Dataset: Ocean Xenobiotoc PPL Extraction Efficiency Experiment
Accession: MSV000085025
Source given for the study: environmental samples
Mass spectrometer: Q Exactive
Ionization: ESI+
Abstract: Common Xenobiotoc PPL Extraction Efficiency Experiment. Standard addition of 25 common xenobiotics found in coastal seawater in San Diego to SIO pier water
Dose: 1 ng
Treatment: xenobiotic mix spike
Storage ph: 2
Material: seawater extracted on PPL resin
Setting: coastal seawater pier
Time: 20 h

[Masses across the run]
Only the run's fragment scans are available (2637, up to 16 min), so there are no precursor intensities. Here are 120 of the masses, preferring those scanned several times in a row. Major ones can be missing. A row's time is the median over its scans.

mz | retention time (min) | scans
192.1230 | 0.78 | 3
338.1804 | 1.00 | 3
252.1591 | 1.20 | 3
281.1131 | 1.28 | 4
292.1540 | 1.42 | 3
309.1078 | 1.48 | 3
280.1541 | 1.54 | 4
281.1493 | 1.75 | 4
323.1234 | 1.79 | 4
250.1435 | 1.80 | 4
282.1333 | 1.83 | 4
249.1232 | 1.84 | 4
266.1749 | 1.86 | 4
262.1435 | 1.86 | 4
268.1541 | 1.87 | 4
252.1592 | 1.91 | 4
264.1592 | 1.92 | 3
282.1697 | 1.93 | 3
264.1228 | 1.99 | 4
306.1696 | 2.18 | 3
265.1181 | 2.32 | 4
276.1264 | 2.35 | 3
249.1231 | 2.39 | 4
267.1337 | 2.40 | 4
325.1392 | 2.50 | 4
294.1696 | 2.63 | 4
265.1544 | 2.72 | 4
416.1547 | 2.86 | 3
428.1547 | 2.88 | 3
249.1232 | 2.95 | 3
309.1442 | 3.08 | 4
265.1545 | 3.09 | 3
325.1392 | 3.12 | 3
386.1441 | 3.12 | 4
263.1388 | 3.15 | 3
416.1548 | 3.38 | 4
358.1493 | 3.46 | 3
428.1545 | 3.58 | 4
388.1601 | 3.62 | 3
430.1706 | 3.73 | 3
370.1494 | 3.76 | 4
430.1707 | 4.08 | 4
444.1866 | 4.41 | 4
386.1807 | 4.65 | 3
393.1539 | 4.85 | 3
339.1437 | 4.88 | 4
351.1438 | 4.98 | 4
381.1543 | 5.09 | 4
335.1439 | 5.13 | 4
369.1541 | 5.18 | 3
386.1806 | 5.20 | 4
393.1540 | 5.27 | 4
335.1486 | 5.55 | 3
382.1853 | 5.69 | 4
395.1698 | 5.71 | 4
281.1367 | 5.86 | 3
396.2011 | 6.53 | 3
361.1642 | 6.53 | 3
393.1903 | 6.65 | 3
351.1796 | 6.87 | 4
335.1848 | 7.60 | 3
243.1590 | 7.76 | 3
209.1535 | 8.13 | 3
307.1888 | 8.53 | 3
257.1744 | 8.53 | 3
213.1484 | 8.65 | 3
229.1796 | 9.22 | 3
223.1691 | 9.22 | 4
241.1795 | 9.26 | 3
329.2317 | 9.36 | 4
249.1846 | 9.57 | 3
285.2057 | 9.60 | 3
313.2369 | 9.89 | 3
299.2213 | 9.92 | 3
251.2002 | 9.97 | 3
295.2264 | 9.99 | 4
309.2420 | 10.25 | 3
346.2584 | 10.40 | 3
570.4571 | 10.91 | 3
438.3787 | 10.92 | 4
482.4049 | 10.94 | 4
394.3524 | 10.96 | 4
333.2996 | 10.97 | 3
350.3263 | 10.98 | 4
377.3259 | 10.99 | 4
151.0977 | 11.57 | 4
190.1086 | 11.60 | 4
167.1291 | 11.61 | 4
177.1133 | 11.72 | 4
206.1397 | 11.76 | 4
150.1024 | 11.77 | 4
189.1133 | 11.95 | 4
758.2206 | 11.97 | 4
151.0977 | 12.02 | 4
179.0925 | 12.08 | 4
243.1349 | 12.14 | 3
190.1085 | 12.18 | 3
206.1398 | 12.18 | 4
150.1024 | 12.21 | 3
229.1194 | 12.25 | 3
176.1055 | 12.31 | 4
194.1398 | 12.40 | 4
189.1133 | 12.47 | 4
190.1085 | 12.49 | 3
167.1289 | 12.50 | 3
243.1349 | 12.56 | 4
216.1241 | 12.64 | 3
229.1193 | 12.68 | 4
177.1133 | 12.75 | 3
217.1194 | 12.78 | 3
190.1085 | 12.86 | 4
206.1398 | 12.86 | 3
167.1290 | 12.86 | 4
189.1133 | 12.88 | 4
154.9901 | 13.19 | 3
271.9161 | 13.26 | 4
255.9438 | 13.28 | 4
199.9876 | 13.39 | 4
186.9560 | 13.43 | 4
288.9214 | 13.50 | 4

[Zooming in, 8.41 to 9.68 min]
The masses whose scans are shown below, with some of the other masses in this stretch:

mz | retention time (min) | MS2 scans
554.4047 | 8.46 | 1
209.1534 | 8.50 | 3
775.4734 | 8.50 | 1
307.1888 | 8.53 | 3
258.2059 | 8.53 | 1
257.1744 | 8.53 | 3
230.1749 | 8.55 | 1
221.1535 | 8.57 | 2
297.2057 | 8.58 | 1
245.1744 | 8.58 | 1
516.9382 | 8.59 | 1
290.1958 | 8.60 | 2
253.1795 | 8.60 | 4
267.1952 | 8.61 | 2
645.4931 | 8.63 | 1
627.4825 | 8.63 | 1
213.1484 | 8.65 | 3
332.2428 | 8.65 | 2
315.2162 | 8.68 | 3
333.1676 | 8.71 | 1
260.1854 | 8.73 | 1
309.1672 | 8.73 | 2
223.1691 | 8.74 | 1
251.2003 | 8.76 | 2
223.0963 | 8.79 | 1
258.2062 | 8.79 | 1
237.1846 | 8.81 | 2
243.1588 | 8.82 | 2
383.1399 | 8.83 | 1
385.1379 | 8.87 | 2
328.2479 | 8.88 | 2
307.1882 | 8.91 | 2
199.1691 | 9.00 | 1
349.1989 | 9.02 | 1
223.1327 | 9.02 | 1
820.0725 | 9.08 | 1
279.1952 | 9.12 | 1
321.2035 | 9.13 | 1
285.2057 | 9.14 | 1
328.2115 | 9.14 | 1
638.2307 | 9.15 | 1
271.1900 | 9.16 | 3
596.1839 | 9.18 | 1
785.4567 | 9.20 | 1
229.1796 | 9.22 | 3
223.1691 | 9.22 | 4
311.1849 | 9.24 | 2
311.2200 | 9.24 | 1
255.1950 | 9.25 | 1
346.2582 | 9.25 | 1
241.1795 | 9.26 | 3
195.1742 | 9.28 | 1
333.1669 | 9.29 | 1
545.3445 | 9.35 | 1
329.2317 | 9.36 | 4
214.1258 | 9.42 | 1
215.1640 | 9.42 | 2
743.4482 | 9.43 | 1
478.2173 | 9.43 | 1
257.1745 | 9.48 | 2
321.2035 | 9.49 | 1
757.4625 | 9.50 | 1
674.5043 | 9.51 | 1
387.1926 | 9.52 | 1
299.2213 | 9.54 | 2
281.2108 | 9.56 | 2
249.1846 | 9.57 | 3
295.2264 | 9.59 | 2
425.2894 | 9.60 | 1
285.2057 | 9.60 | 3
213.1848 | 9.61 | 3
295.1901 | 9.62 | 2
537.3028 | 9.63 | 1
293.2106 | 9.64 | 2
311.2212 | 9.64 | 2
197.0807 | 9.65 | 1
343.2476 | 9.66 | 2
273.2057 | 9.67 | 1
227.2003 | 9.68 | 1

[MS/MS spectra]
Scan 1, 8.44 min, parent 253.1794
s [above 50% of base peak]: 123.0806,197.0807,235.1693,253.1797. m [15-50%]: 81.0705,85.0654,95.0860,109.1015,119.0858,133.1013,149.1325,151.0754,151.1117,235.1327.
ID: Precursor loses H2O to 235.1693. Fragment formulas: 235.1693 C15H23O2+, 123.0806 C8H11O+. Likely formula C15H24O3 ([M+H]+, ion C15H25O3+). Estimated probability 0.83.

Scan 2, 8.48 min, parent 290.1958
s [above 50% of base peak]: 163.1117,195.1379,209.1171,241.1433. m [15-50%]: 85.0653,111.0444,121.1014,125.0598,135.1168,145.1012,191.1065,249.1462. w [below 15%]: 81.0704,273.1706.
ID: Fragment formulas: 241.1433 C13H21O4+, 163.1117 C11H15O+. Likely formula C14H24O5 ([M+NH4]+, ion C14H28NO5+). Estimated probability 0.98.
Chance of each structure for C14H24O5 [M+NH4]+: dimethyl 6-oxododecanedioate, COC(=O)CCCCCC(=O)CCCCC(=O)OC: 0.10; something else: 0.90

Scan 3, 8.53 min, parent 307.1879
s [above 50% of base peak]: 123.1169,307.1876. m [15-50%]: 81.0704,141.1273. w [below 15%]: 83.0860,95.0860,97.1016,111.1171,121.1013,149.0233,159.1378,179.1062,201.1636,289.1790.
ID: Ion formula probably C16H28NaO4+. Another ion of the same compound would help confirm this. Estimated probability 0.56.

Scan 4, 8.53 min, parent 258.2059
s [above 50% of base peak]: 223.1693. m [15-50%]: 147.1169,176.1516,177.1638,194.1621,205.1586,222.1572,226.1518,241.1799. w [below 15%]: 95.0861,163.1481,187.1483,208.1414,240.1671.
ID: Fragment formulas: 241.1799 C14H25O3+, 223.1693 C14H23O2+, 205.1586 C14H21O+, 177.1638 C13H21+. Likely formula C14H24O3 ([M+NH4]+, ion C14H28NO3+). Estimated probability 0.99.

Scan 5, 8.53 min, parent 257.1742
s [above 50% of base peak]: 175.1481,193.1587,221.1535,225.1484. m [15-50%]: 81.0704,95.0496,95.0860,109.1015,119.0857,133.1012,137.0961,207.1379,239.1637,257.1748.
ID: Fragments: 221.1535 C14H21O2+, 193.1587 C13H21O+. The ion is C14H25O4+. Estimated probability 1.00. Class: Fatty Acyls.

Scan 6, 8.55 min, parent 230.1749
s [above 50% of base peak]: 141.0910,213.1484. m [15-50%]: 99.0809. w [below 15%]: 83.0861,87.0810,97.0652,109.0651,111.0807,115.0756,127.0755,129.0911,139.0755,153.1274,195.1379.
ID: Assigned product ions: 213.1484 C12H21O3+, 141.0910 C8H13O2+, 99.0809 C6H11O+. Likely formula C12H20O3 ([M+NH4]+, ion C12H24NO3+). Estimated probability 0.94.

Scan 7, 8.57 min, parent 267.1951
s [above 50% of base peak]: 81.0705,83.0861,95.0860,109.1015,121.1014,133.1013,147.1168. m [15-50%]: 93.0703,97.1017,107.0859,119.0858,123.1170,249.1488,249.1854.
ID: Peaks explained: 109.1015 C8H13+, 95.0860 C7H11+, 81.0705 C6H9+. The ion is C16H27O3+. Estimated probability 0.99.

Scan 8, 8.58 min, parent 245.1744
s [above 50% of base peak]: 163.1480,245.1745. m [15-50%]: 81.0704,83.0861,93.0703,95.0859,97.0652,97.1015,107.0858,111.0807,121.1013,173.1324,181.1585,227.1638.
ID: Precursor loses H2O to 227.1638, CH2O2 + H2O to 181.1585. Assigned ions: 181.1585 C12H21O+, 163.1480 C12H19+. Tentatively Brassylic acid, O=C(O)CCCCCCCCCCCC(=O)O or a related isomer (C13H24O4, [M+H]+). Estimated probability 0.62. Class: Fatty Acyls.

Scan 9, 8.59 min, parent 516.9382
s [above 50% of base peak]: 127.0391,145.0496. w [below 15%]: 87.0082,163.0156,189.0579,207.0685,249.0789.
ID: Small ions: 145.0496 C6H9O4+, 127.0391 C6H7O3+, 87.0082 C3H3O3+. No confident formula. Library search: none.

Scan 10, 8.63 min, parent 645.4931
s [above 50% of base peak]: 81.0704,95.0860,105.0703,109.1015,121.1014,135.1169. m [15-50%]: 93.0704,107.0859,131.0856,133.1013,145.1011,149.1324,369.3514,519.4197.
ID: Ion formula probably C36H69O9+. Another ion of the same compound would help confirm this. Estimated probability 0.75.

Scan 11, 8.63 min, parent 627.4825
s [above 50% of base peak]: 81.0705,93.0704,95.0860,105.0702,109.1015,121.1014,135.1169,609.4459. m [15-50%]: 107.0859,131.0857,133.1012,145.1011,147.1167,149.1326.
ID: Peaks explained: 95.0860 C7H11+, 81.0705 C6H9+. Likely formula C36H66O8 ([M+H]+, ion C36H67O8+). Estimated probability 0.83.

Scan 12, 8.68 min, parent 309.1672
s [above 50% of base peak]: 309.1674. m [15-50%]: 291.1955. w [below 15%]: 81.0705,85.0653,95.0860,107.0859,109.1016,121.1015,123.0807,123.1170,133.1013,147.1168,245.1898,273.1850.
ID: The ion is C15H26NaO5+. Another ion of the same compound would help confirm this. Estimated probability 0.98.

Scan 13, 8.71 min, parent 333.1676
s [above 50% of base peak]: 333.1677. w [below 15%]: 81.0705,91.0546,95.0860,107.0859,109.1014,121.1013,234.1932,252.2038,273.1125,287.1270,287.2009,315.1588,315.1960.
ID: Precursor loses H2O to 315.1588, C2H6O to 287.1270. Ion formula probably C17H26NaO5+. Another ion of the same compound would help confirm this. Estimated probability 0.64.

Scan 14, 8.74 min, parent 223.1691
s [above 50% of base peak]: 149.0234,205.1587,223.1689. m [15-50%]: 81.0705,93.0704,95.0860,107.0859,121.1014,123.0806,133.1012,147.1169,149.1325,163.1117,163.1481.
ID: Precursor loses H2O to 205.1587, C2H4O2 to 163.1481. Fragment formulas: 205.1587 C14H21O+, 149.1325 C11H17+, 147.1169 C11H15+, 95.0860 C7H11+. The ion is C14H23O2+. Estimated probability 1.00.

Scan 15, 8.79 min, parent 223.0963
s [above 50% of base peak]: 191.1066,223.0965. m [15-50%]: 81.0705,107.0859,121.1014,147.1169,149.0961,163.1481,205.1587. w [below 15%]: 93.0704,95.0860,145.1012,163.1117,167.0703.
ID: Precursor loses C2H2O3 to 149.0961. Assigned ions: 149.0961 C10H13O+, 107.0859 C8H11+, 95.0860 C7H11+, 81.0705 C6H9+. Likely formula C12H14O4 ([M+H]+, ion C12H15O4+). Estimated probability 0.85.

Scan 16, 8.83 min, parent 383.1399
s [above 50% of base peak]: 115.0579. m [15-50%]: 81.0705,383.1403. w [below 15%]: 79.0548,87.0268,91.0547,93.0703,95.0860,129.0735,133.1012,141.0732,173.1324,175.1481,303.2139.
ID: Small ions: 93.0703 C7H9+, 81.0705 C6H9+. No confident formula. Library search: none.

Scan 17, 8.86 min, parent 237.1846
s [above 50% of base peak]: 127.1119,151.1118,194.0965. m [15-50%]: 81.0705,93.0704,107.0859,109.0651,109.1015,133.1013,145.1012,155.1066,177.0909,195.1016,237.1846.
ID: Fragment formulas: 151.1118 C10H15O+, 127.1119 C8H15O+. Likely formula C15H24O2 ([M+H]+, ion C15H25O2+). Estimated probability 0.92.

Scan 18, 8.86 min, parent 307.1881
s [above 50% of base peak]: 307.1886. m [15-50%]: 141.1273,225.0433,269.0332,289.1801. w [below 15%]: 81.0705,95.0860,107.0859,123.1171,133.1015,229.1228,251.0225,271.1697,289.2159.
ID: Ion formula probably C16H28NaO4+. Another ion of the same compound would help confirm this. Estimated probability 0.88.

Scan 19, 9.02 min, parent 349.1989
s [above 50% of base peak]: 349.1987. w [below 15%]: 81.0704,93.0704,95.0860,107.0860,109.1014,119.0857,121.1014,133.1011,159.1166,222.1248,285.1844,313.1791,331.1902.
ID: Precursor loses H2O to 331.1902, 2 H2O to 313.1791, CH2O2 + H2O to 285.1844. Ion formula probably C18H30NaO5+. Another ion of the same compound would help confirm this. Estimated probability 0.88.

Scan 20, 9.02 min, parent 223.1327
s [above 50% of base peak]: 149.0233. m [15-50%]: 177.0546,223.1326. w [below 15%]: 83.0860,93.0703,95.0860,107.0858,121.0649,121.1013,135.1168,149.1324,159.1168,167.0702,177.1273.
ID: Assigned ions: 107.0858 C8H11+, 83.0860 C6H11+. Likely formula C13H18O3 ([M+H]+, ion C13H19O3+). Much of the strong signal is not assigned to this ion.

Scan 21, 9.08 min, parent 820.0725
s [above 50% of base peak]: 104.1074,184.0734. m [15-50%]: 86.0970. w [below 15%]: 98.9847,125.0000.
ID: Small ions: 104.1074 C5H14NO+, 86.0970 C5H12N+. Possible markers: 104.1074 (choline). No confident formula. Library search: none.

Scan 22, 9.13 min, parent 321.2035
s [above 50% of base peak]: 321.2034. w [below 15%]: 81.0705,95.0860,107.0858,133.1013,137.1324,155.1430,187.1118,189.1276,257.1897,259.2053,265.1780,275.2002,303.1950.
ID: Precursor loses H2O to 303.1950. Likely formula C17H30O4 ([M+Na]+, ion C17H30NaO4+). Another ion of the same compound would help confirm this. Estimated probability 0.87.

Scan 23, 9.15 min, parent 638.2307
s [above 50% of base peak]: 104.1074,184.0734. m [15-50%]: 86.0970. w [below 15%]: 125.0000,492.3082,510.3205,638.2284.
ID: Small ions: 104.1074 C5H14NO+, 86.0970 C5H12N+. Possible markers: 104.1074 (choline). No confident formula. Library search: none.

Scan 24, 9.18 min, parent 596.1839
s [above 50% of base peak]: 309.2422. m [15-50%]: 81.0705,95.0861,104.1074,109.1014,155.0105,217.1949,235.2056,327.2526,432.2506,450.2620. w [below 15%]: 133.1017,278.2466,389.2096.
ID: Small ions: 109.1014 C8H13+, 104.1074 C5H14NO+, 95.0861 C7H11+, 81.0705 C6H9+. Possible markers: 104.1074 (choline). No confident formula. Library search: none.

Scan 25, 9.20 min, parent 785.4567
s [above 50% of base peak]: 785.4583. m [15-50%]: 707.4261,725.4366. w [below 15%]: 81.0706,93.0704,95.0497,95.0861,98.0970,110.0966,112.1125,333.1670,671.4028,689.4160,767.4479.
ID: Precursor loses H2O to 767.4479, C2H4O2 to 725.4366. Assigned ions: 767.4479 C43H63N2O10+, 689.4160 C41H57N2O7+, 333.1670 C14H25N2O7+, 112.1125 C7H14N+, 110.0966 C7H12N+, 95.0497 C6H7O+. Ion formula probably C43H65N2O11+. Estimated probability 0.64.

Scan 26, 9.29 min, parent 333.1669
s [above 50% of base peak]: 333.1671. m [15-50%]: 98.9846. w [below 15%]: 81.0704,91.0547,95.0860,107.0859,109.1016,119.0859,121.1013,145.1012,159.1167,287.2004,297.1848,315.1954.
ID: Likely formula C17H26O5 ([M+Na]+, ion C17H26NaO5+). Another ion of the same compound would help confirm this. Estimated probability 0.78.

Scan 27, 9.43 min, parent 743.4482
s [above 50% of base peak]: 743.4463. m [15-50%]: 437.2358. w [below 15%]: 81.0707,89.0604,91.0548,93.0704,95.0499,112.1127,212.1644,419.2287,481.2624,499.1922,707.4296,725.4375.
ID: Precursor loses 2 H2O to 707.4296. Small ions: 112.1127 C7H14N+, 93.0704 C7H9+, 91.0548 C7H7+, 89.0604 C4H9O2+. No confident formula. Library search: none.

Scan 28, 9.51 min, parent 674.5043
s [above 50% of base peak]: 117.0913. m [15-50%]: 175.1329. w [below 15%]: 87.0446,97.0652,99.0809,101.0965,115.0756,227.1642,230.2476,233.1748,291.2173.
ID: Fragment formulas: 175.1329 C9H19O3+, 117.0913 C6H13O2+. [M+NH4]+ of C33H68O12, probably PPG (11), CC(O)COC(C)COC(C)COC(C)COC(C)COC(C)COC(C)COC(C)COC(C)COC(C)COC(C)CO. Estimated probability 0.71. Class: Organooxygen compounds.
Chance of each structure for C33H68O12 [M+NH4]+: PPG (11), CC(O)COC(C)COC(C)COC(C)COC(C)COC(C)COC(C)COC(C)COC(C)COC(C)COC(C)CO: 0.71; something else: 0.29

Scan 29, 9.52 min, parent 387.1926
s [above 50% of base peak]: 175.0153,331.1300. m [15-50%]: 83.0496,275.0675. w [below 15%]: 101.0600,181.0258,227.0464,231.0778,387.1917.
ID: Precursor loses C4H8 to 331.1300. Peaks explained: 331.1300 C17H19N2O5+, 275.0675 C13H11N2O5+, 231.0778 C12H11N2O3+, 83.0496 C5H7O+. Ion formula probably C21H27N2O5+. Estimated probability 0.75.

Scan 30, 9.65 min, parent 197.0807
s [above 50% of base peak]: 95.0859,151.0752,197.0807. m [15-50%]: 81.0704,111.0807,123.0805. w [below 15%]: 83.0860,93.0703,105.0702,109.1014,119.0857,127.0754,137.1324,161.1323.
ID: Precursor loses CH2O2 to 151.0752, C2H2O3 to 123.0805, C3H2O3 to 111.0807. Assigned ions: 151.0752 C9H11O2+, 123.0805 C8H11O+, 95.0859 C7H11+, 81.0704 C6H9+. Likely formula C10H12O4 ([M+H]+, ion C10H13O4+). Estimated probability 0.78.

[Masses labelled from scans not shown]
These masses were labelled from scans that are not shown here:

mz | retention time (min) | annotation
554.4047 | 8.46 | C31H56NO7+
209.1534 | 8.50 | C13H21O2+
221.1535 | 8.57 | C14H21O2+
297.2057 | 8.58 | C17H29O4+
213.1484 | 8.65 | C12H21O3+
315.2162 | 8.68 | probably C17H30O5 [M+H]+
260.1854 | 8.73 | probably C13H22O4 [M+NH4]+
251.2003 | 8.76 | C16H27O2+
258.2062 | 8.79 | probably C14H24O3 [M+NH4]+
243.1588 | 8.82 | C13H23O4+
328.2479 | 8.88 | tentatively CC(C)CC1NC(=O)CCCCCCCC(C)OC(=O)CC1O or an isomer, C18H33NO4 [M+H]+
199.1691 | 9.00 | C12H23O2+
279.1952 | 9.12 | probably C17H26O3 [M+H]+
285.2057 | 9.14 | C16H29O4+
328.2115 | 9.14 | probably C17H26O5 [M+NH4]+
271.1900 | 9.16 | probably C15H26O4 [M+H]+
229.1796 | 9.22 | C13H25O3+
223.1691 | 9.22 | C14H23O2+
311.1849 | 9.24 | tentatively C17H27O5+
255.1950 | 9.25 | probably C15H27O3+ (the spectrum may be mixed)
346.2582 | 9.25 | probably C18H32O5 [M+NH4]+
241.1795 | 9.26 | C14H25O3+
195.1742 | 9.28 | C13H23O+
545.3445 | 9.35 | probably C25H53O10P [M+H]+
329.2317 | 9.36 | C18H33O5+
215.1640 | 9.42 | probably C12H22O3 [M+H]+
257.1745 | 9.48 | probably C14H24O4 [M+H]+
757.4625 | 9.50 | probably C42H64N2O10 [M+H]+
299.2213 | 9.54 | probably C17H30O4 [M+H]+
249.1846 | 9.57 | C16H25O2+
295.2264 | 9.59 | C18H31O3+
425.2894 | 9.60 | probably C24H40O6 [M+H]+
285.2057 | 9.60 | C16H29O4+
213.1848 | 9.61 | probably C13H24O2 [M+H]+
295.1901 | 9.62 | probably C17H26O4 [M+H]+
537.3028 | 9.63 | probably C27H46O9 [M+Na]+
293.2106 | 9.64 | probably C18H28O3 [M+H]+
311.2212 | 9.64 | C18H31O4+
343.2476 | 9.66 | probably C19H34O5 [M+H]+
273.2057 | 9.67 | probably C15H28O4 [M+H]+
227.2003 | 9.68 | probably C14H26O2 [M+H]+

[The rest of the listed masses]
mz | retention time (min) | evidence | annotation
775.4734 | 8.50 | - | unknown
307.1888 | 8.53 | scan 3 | tentatively C16H28NaO4+
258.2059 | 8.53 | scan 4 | probably C14H24O3 [M+NH4]+
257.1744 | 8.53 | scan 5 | C14H25O4+
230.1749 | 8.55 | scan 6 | probably C12H20O3 [M+NH4]+
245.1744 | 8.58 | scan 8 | tentatively Brassylic acid or an isomer, C13H24O4 [M+H]+, usually a lab contaminant
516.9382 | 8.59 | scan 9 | unknown
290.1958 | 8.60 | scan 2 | probably C14H24O5 [M+NH4]+
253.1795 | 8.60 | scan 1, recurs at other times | probably C15H24O3 [M+H]+ (perhaps background, or a peak's tail)
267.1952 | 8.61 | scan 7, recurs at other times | C16H27O3+ (perhaps background, or a peak's tail)
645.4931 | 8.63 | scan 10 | tentatively C36H69O9+
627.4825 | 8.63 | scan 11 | probably C36H66O8 [M+H]+
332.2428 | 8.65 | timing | probably [M+NH4]+ of the molecule that gives 315.2162 (C17H30O5)
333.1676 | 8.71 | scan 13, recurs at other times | tentatively C17H26NaO5+ (perhaps background, or a peak's tail)
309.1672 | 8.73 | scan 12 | probably C15H26NaO5+
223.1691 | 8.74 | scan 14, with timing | probably [M+H-H2O]+ of the molecule that gives 258.2062 (C14H24O3)
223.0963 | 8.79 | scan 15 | probably C12H14O4 [M+H]+
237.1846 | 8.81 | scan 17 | probably C15H24O2 [M+H]+
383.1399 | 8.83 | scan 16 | unknown
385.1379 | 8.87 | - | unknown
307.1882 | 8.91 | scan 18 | tentatively C16H28NaO4+
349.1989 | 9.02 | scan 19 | tentatively C18H30NaO5+
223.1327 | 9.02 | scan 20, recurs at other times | probably C13H18O3 [M+H]+ (the spectrum may be mixed) (perhaps background, or a peak's tail)
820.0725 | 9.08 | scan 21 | unknown
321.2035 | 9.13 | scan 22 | probably C17H30O4 [M+Na]+
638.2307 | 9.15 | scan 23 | unknown
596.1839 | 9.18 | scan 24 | unknown
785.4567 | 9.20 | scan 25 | tentatively C43H65N2O11+
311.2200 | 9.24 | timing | probably [M+H-H2O]+ of the molecule that gives 346.2582 (C18H32O5)
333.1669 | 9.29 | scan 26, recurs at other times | probably C17H26O5 [M+Na]+ (perhaps background, or a peak's tail)
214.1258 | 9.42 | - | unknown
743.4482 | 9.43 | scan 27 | unknown
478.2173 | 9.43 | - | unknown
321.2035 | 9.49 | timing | probably [M+Na]+ of the molecule that gives 299.2213 (C17H30O4)
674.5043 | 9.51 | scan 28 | likely PPG (11), C33H68O12 [M+NH4]+, usually a lab contaminant
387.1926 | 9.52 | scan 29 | tentatively C21H27N2O5+
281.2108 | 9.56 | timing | probably [M+H-H2O]+ of the molecule that gives 299.2213 (C17H30O4)
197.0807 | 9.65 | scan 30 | probably C10H12O4 [M+H]+

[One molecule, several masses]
- At 8.68 min, 2 masses probably come from one molecule, C17H30O5: 315.2162 [M+H]+ and 332.2428 [M+NH4]+.
- At 8.79 min, 2 masses probably come from one molecule, C14H24O3: 258.2062 [M+NH4]+ and 223.1691 [M+H-H2O]+.
- At 9.25 min, 2 masses probably come from one molecule, C18H32O5: 346.2582 [M+NH4]+ and 311.2200 [M+H-H2O]+.
- At 9.54 min, 3 masses probably come from one molecule, C17H30O4: 299.2213 [M+H]+, 321.2035 [M+Na]+ and 281.2108 [M+H-H2O]+.